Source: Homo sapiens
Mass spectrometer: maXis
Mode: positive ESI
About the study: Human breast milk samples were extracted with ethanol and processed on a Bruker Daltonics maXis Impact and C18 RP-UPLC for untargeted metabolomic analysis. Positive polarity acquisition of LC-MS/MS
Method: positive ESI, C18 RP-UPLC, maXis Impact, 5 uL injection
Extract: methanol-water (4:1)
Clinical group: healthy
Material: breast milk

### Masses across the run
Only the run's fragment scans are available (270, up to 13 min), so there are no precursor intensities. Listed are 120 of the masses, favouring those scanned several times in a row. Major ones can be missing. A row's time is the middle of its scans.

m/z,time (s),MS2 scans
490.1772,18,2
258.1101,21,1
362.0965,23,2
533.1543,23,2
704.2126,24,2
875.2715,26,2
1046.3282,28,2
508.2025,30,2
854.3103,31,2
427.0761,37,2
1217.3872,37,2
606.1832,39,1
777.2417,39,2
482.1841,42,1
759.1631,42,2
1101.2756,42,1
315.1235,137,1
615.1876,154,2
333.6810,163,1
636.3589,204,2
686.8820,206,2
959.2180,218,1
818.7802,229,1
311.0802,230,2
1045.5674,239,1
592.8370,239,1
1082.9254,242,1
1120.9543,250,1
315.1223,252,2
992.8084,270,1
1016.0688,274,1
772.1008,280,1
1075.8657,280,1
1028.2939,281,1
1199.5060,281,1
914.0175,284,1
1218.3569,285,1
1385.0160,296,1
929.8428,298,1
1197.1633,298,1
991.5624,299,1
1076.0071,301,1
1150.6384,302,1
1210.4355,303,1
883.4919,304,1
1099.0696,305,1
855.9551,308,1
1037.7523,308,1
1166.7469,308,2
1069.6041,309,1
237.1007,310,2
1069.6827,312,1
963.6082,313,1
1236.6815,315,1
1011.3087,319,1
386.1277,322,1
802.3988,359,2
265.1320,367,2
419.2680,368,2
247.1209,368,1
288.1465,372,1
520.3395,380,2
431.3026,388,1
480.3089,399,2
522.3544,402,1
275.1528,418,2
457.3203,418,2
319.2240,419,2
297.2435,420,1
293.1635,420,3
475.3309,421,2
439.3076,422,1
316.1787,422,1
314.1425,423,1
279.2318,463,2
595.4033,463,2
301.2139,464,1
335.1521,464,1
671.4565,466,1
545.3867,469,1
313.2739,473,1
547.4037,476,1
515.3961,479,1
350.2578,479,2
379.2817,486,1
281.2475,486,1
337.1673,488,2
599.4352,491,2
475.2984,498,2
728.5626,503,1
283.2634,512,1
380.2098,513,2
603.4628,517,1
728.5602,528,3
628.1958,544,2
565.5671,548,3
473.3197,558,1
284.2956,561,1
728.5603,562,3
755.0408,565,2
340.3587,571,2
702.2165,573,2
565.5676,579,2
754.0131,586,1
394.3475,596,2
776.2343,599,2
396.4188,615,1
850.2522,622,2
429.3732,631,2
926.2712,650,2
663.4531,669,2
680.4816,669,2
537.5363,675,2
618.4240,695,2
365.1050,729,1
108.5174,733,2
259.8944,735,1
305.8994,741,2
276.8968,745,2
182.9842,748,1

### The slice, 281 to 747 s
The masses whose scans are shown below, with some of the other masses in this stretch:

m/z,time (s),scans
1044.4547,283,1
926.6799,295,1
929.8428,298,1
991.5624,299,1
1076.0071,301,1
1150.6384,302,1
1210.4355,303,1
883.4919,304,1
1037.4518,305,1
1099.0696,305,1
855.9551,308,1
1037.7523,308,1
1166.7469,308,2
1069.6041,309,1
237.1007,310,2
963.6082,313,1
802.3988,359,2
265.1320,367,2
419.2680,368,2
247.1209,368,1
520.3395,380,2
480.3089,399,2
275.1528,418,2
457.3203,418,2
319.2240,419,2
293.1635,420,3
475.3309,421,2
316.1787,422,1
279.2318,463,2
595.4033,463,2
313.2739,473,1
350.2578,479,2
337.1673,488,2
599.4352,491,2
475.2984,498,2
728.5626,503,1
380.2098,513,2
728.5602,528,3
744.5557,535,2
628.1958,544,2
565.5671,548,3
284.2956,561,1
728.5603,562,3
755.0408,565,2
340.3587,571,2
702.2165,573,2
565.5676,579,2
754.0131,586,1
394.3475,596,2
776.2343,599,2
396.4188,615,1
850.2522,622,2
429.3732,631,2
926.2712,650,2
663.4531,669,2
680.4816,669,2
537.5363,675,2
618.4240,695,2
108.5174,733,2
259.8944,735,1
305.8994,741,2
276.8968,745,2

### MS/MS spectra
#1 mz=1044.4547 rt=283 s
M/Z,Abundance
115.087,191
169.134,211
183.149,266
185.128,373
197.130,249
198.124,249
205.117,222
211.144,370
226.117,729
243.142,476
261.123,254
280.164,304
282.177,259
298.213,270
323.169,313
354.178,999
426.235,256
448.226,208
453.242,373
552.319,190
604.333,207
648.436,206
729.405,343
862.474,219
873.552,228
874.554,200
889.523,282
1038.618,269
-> Small ions: 169.134 C9H17N2O+, 115.087 C5H11N2O+.

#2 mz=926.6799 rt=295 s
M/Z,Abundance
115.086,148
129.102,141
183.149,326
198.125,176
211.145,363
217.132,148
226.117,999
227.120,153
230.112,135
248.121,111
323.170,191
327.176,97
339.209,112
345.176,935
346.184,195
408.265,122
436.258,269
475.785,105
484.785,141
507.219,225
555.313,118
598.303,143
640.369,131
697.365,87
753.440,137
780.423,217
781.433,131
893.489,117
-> Small ions: 129.102 C6H13N2O+, 115.086 C5H11N2O+.

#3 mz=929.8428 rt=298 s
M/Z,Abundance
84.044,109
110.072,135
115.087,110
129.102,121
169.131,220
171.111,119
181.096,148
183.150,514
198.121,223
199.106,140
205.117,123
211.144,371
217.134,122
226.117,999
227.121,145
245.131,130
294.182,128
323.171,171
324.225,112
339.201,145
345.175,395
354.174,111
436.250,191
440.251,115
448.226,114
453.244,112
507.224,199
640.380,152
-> Small ions: 129.102 C6H13N2O+, 115.087 C5H11N2O+, 84.044 C4H6NO+.

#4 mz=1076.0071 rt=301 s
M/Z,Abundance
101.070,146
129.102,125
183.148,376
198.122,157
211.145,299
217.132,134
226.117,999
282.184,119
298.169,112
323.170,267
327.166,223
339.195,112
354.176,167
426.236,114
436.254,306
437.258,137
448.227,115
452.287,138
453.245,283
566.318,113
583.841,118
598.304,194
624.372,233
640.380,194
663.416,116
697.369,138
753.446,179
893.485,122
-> Small ions: 129.102 C6H13N2O+, 101.070 C4H9N2O+.

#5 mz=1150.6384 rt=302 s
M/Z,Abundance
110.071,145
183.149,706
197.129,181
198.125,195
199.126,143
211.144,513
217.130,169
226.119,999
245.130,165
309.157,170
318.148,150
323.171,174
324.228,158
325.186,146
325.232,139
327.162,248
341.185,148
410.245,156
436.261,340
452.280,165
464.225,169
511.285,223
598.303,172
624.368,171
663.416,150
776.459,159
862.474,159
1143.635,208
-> Unknown.

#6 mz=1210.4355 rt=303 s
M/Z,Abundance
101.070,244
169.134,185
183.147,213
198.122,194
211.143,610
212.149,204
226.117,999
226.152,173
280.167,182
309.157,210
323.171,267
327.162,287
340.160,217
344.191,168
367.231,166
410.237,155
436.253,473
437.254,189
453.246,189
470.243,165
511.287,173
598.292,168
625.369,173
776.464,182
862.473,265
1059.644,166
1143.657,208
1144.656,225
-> Small ions: 101.070 C4H9N2O+.

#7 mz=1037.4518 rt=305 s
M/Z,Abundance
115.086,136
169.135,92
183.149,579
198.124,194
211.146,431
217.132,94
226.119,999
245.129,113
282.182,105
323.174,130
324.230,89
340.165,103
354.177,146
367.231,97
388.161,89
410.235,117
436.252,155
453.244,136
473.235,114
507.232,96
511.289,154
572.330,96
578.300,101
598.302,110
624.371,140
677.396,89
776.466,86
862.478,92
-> Small ions: 115.086 C5H11N2O+.

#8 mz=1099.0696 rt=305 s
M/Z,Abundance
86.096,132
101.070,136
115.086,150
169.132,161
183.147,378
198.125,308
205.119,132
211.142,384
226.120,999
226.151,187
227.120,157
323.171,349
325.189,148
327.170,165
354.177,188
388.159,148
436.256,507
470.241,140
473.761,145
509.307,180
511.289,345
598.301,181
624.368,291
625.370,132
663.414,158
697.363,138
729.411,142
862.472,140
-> Small ions: 115.086 C5H11N2O+, 101.070 C4H9N2O+, 86.096 C5H12N+.

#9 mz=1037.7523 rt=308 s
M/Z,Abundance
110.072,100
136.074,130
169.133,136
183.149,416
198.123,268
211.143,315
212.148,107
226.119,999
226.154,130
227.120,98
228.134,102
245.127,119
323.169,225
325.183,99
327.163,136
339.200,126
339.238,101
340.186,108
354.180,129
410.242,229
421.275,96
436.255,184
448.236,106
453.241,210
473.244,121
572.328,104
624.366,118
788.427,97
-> Small ions: 169.133 C9H17N2O+.

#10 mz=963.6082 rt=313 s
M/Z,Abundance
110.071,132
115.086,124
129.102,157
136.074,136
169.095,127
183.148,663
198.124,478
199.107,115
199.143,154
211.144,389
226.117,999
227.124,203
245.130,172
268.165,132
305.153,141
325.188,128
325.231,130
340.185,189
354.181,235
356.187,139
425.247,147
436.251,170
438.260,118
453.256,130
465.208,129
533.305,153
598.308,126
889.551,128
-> Small ions: 129.102 C6H13N2O+, 115.086 C5H11N2O+.

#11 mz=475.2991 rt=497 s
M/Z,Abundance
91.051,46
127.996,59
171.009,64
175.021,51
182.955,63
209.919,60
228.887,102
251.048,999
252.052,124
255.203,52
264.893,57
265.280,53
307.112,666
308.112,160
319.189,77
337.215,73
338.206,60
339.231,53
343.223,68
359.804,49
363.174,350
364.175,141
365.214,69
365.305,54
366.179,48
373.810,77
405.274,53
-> Ion formula C28H44O4P+; adduct and structure open. This scan alone may not settle the call.

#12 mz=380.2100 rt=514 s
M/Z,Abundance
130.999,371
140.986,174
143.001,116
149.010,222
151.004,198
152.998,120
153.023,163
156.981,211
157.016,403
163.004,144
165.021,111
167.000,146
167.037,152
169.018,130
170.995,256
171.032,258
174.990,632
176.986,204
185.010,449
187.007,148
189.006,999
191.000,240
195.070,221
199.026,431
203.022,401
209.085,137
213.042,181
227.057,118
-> Reads as metal adduct ion.

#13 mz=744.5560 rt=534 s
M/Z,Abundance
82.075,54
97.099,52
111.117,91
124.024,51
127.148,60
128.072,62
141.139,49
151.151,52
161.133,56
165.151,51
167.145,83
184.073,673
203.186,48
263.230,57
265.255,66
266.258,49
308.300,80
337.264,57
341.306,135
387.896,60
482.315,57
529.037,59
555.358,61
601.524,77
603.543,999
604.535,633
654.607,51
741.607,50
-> Best ion formula, uncertain: C41H79NO8P+. Class: Glycerophospholipids.
Assigned peaks:
111.117 = C8H15+
124.024 = C2H6NO5+
127.148 = C9H19+
184.073 = C5H15NO4P+
341.306 = C24H39N+•
603.543 = C36H76O4P+

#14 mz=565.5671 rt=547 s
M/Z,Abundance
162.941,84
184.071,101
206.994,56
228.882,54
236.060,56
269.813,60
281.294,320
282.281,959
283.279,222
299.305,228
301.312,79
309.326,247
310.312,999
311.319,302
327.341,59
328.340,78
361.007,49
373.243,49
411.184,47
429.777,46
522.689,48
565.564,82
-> Ion formula C36H73N2O2+; adduct and structure open. This scan alone may not settle the call.

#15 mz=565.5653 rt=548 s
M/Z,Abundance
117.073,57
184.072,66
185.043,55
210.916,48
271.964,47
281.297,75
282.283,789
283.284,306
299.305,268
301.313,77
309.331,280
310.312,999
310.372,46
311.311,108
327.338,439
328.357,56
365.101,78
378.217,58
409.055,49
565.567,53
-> Ion formula C36H73N2O2+; adduct and structure open. This scan alone may not settle the call.

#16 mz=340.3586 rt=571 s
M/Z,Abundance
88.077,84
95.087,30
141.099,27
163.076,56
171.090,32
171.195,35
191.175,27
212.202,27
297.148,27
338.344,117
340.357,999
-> Best ion formula, uncertain: C22H46NO+. This scan alone may not settle the call.

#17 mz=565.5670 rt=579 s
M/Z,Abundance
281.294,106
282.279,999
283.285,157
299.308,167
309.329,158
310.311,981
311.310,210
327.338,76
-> Best ion formula, uncertain: C36H73N2O2+. This spectrum alone may not be enough to confirm it.
Assigned peaks:
281.294 = C18H37N2+
282.279 = C18H36NO+
310.311 = C20H40NO+
Possible structures for C36H72N2O2 [M+H]+ (probability):
0.11 N-[2-(hexadecanoylamino)ethyl]octadecanamide, CCCCCCCCCCCCCCCCCC(=O)NCCNC(=O)CCCCCCCCCCCCCCC
0.05 CCCCCCCCCCCCCCCC(=O)NCCN(CC)C(=O)CCCCCCCCCCCCCCC (in silico)
0.84 other

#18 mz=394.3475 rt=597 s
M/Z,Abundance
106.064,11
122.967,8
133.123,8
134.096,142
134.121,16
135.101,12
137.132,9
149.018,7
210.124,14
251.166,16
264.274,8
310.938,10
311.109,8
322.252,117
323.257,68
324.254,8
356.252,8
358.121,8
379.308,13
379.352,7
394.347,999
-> [M+H]+ of C28H43N; probably DODPA, CC(C)(C)CC(C)(C)c1ccc(Nc2ccc(C(C)(C)CC(C)(C)C)cc2)cc1 or a near isomer. Class: Benzene and substituted derivatives. This scan alone may not settle the call.
Assigned peaks:
106.064 = C7H8N+
134.096 = C9H12N+
137.132 = C10H17+
322.252 = C23H32N+ (C5H12 lost)
394.347 = C28H44N+ precursor
Possible structures for C28H43N [M+H]+ (probability):
0.43 DODPA, CC(C)(C)CC(C)(C)c1ccc(Nc2ccc(C(C)(C)CC(C)(C)C)cc2)cc1
0.12 CCCCCC(C)(C)c1ccc(Nc2ccc(C(C)(C)CCCCC)cc2)cc1
0.04 CCC(C)(C)C(C)(C)c1ccc(Nc2ccc(C(C)(C)C(C)(C)CC)cc2)cc1
0.03 CCCC(C)C(C)(C)c1ccc(Nc2ccc(C(C)(C)C(C)CCC)cc2)cc1
0.38 other

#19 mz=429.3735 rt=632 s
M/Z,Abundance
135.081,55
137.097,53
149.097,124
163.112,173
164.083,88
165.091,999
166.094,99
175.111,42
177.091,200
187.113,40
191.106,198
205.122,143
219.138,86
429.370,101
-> Ion C29H49O2+, likely [M+H]+ of C29H48O2; structure open. Class: Prenol lipids.
Assigned peaks:
135.081 = C9H11O+
163.112 = C11H15O+
165.091 = C10H13O2+
175.111 = C12H15O+
177.091 = C11H13O2+
191.106 = C12H15O2+
205.122 = C13H17O2+
219.138 = C14H19O2+
429.370 = C29H49O2+ precursor

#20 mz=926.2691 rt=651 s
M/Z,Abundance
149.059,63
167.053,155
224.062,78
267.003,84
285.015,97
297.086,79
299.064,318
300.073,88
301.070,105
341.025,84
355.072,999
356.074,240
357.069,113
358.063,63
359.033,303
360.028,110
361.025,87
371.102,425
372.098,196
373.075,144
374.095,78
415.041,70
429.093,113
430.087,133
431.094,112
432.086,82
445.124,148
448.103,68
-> Reads as siloxane background ion.

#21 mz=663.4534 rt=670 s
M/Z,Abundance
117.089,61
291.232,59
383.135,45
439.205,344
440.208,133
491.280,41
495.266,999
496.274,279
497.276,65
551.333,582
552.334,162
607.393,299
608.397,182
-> C42H63O4P, seen as [M+H]+. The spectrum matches Tris(2,4-di-tert-butylphenyl)phosphate, CC(C)(C)c1ccc(OP(=O)(Oc2ccc(C(C)(C)C)cc2C(C)(C)C)Oc2ccc(C(C)(C)C)cc2C(C)(C)C)c(C(C)(C)C)c1 (MSI level 2). Stereochemistry is not determined.
Assigned peaks:
495.266 = C30H40O4P+
496.274 = C30H41O4P+•
608.397 = C38H57O4P+•

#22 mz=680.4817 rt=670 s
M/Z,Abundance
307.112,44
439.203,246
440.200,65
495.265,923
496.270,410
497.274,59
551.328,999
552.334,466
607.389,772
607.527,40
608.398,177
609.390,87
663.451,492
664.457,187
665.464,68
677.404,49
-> Appears at about the same time as scan 21, and the two masses fit one molecule, C42H63O4P, as [M+H]+ there and [M+NH4]+ here. [M+NH4]+ of C42H63O4P, probably Tris(2,4-di-tert-butylphenyl)phosphate, CC(C)(C)c1ccc(OP(=O)(Oc2ccc(C(C)(C)C)cc2C(C)(C)C)Oc2ccc(C(C)(C)C)cc2C(C)(C)C)c(C(C)(C)C)c1. Class: Organic phosphoric acids and derivatives.
Assigned peaks:
307.112 = C23H15O+
439.203 = C26H32O4P+
495.265 = C30H40O4P+
551.328 = C34H48O4P+
607.389 = C38H56O4P+ (C4H11N lost)
608.398 = C38H57O4P+•
663.451 = C42H64O4P+ (NH3 lost)
Possible structures for C42H63O4P [M+NH4]+ (probability):
0.80 Tris(2,4-di-tert-butylphenyl)phosphate, CC(C)(C)c1ccc(OP(=O)(Oc2ccc(C(C)(C)C)cc2C(C)(C)C)Oc2ccc(C(C)(C)C)cc2C(C)(C)C)c(C(C)(C)C)c1
0.20 other

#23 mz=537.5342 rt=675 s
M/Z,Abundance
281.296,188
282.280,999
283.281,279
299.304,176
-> Ion formula C34H69N2O2+; adduct and structure open. This scan alone may not settle the call.

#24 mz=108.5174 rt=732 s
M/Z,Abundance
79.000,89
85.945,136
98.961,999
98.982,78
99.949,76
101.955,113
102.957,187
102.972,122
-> Reads as inorganic or metal-containing ion.

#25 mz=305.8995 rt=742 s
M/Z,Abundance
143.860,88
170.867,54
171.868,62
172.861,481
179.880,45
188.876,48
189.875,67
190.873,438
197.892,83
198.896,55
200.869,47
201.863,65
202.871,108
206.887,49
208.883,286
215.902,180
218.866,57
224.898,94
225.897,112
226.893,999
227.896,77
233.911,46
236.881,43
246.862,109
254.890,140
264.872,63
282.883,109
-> Reads as inorganic or metal-containing ion.

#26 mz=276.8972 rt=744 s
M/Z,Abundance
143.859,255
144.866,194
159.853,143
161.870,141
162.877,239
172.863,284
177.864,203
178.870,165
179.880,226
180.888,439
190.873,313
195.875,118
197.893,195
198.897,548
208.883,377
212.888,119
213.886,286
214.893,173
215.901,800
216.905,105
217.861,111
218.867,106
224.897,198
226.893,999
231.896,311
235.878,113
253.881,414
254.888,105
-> Reads as inorganic or metal-containing ion.

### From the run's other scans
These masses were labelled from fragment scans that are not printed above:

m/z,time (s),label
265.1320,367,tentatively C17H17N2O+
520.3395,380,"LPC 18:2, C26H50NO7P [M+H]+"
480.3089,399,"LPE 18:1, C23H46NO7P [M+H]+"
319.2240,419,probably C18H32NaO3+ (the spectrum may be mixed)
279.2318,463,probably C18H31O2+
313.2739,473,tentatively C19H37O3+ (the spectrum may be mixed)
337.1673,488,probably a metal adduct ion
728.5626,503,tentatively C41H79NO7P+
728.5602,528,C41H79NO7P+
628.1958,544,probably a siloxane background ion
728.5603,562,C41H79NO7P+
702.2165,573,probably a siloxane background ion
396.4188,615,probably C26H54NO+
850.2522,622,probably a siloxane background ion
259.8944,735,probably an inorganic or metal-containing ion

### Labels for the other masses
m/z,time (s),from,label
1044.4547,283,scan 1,unlabelled
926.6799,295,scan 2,unlabelled
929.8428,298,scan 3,unlabelled
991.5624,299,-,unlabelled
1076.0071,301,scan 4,unlabelled
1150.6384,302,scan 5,unlabelled
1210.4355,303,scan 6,unlabelled
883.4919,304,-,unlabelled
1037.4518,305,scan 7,unlabelled
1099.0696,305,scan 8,unlabelled
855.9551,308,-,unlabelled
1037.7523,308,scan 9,unlabelled
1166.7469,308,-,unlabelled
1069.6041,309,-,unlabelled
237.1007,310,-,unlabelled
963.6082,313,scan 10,unlabelled
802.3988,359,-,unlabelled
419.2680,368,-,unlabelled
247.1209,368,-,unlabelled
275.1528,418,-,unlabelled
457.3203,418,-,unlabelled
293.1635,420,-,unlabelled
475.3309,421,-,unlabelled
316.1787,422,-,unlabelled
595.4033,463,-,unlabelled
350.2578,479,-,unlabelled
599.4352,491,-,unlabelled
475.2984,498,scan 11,probably C28H44O4P+
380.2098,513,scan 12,probably a metal adduct ion
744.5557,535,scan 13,tentatively C41H79NO8P+
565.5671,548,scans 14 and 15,probably C36H73N2O2+
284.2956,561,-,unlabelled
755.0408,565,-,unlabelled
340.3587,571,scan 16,tentatively C22H46NO+
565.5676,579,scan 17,tentatively C36H73N2O2+
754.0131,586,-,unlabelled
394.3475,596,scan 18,"likely DODPA or an isomer, C28H43N [M+H]+, usually a lab contaminant"
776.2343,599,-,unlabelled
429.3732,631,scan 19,probably C29H48O2 [M+H]+
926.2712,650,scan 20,probably a siloxane background ion
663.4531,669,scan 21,"putatively Tris(2,4-di-tert-butylphenyl)phosphate, C42H63O4P [M+H]+, usually a lab contaminant"
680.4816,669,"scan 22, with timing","probably [M+NH4]+ of the molecule that gives 663.4531 (putatively Tris(2,4-di-tert-butylphenyl)phosphate), usually a lab contaminant"
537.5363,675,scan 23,probably C34H69N2O2+
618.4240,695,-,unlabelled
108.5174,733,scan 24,probably an inorganic or metal-containing ion
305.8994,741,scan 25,probably an inorganic or metal-containing ion
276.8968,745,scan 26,probably an inorganic or metal-containing ion

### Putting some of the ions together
- At 669 s, 2 masses probably come from one molecule, putatively Tris(2,4-di-tert-butylphenyl)phosphate (C42H63O4P), usually a lab contaminant: 663.4531 [M+H]+ and 680.4816 [M+NH4]+.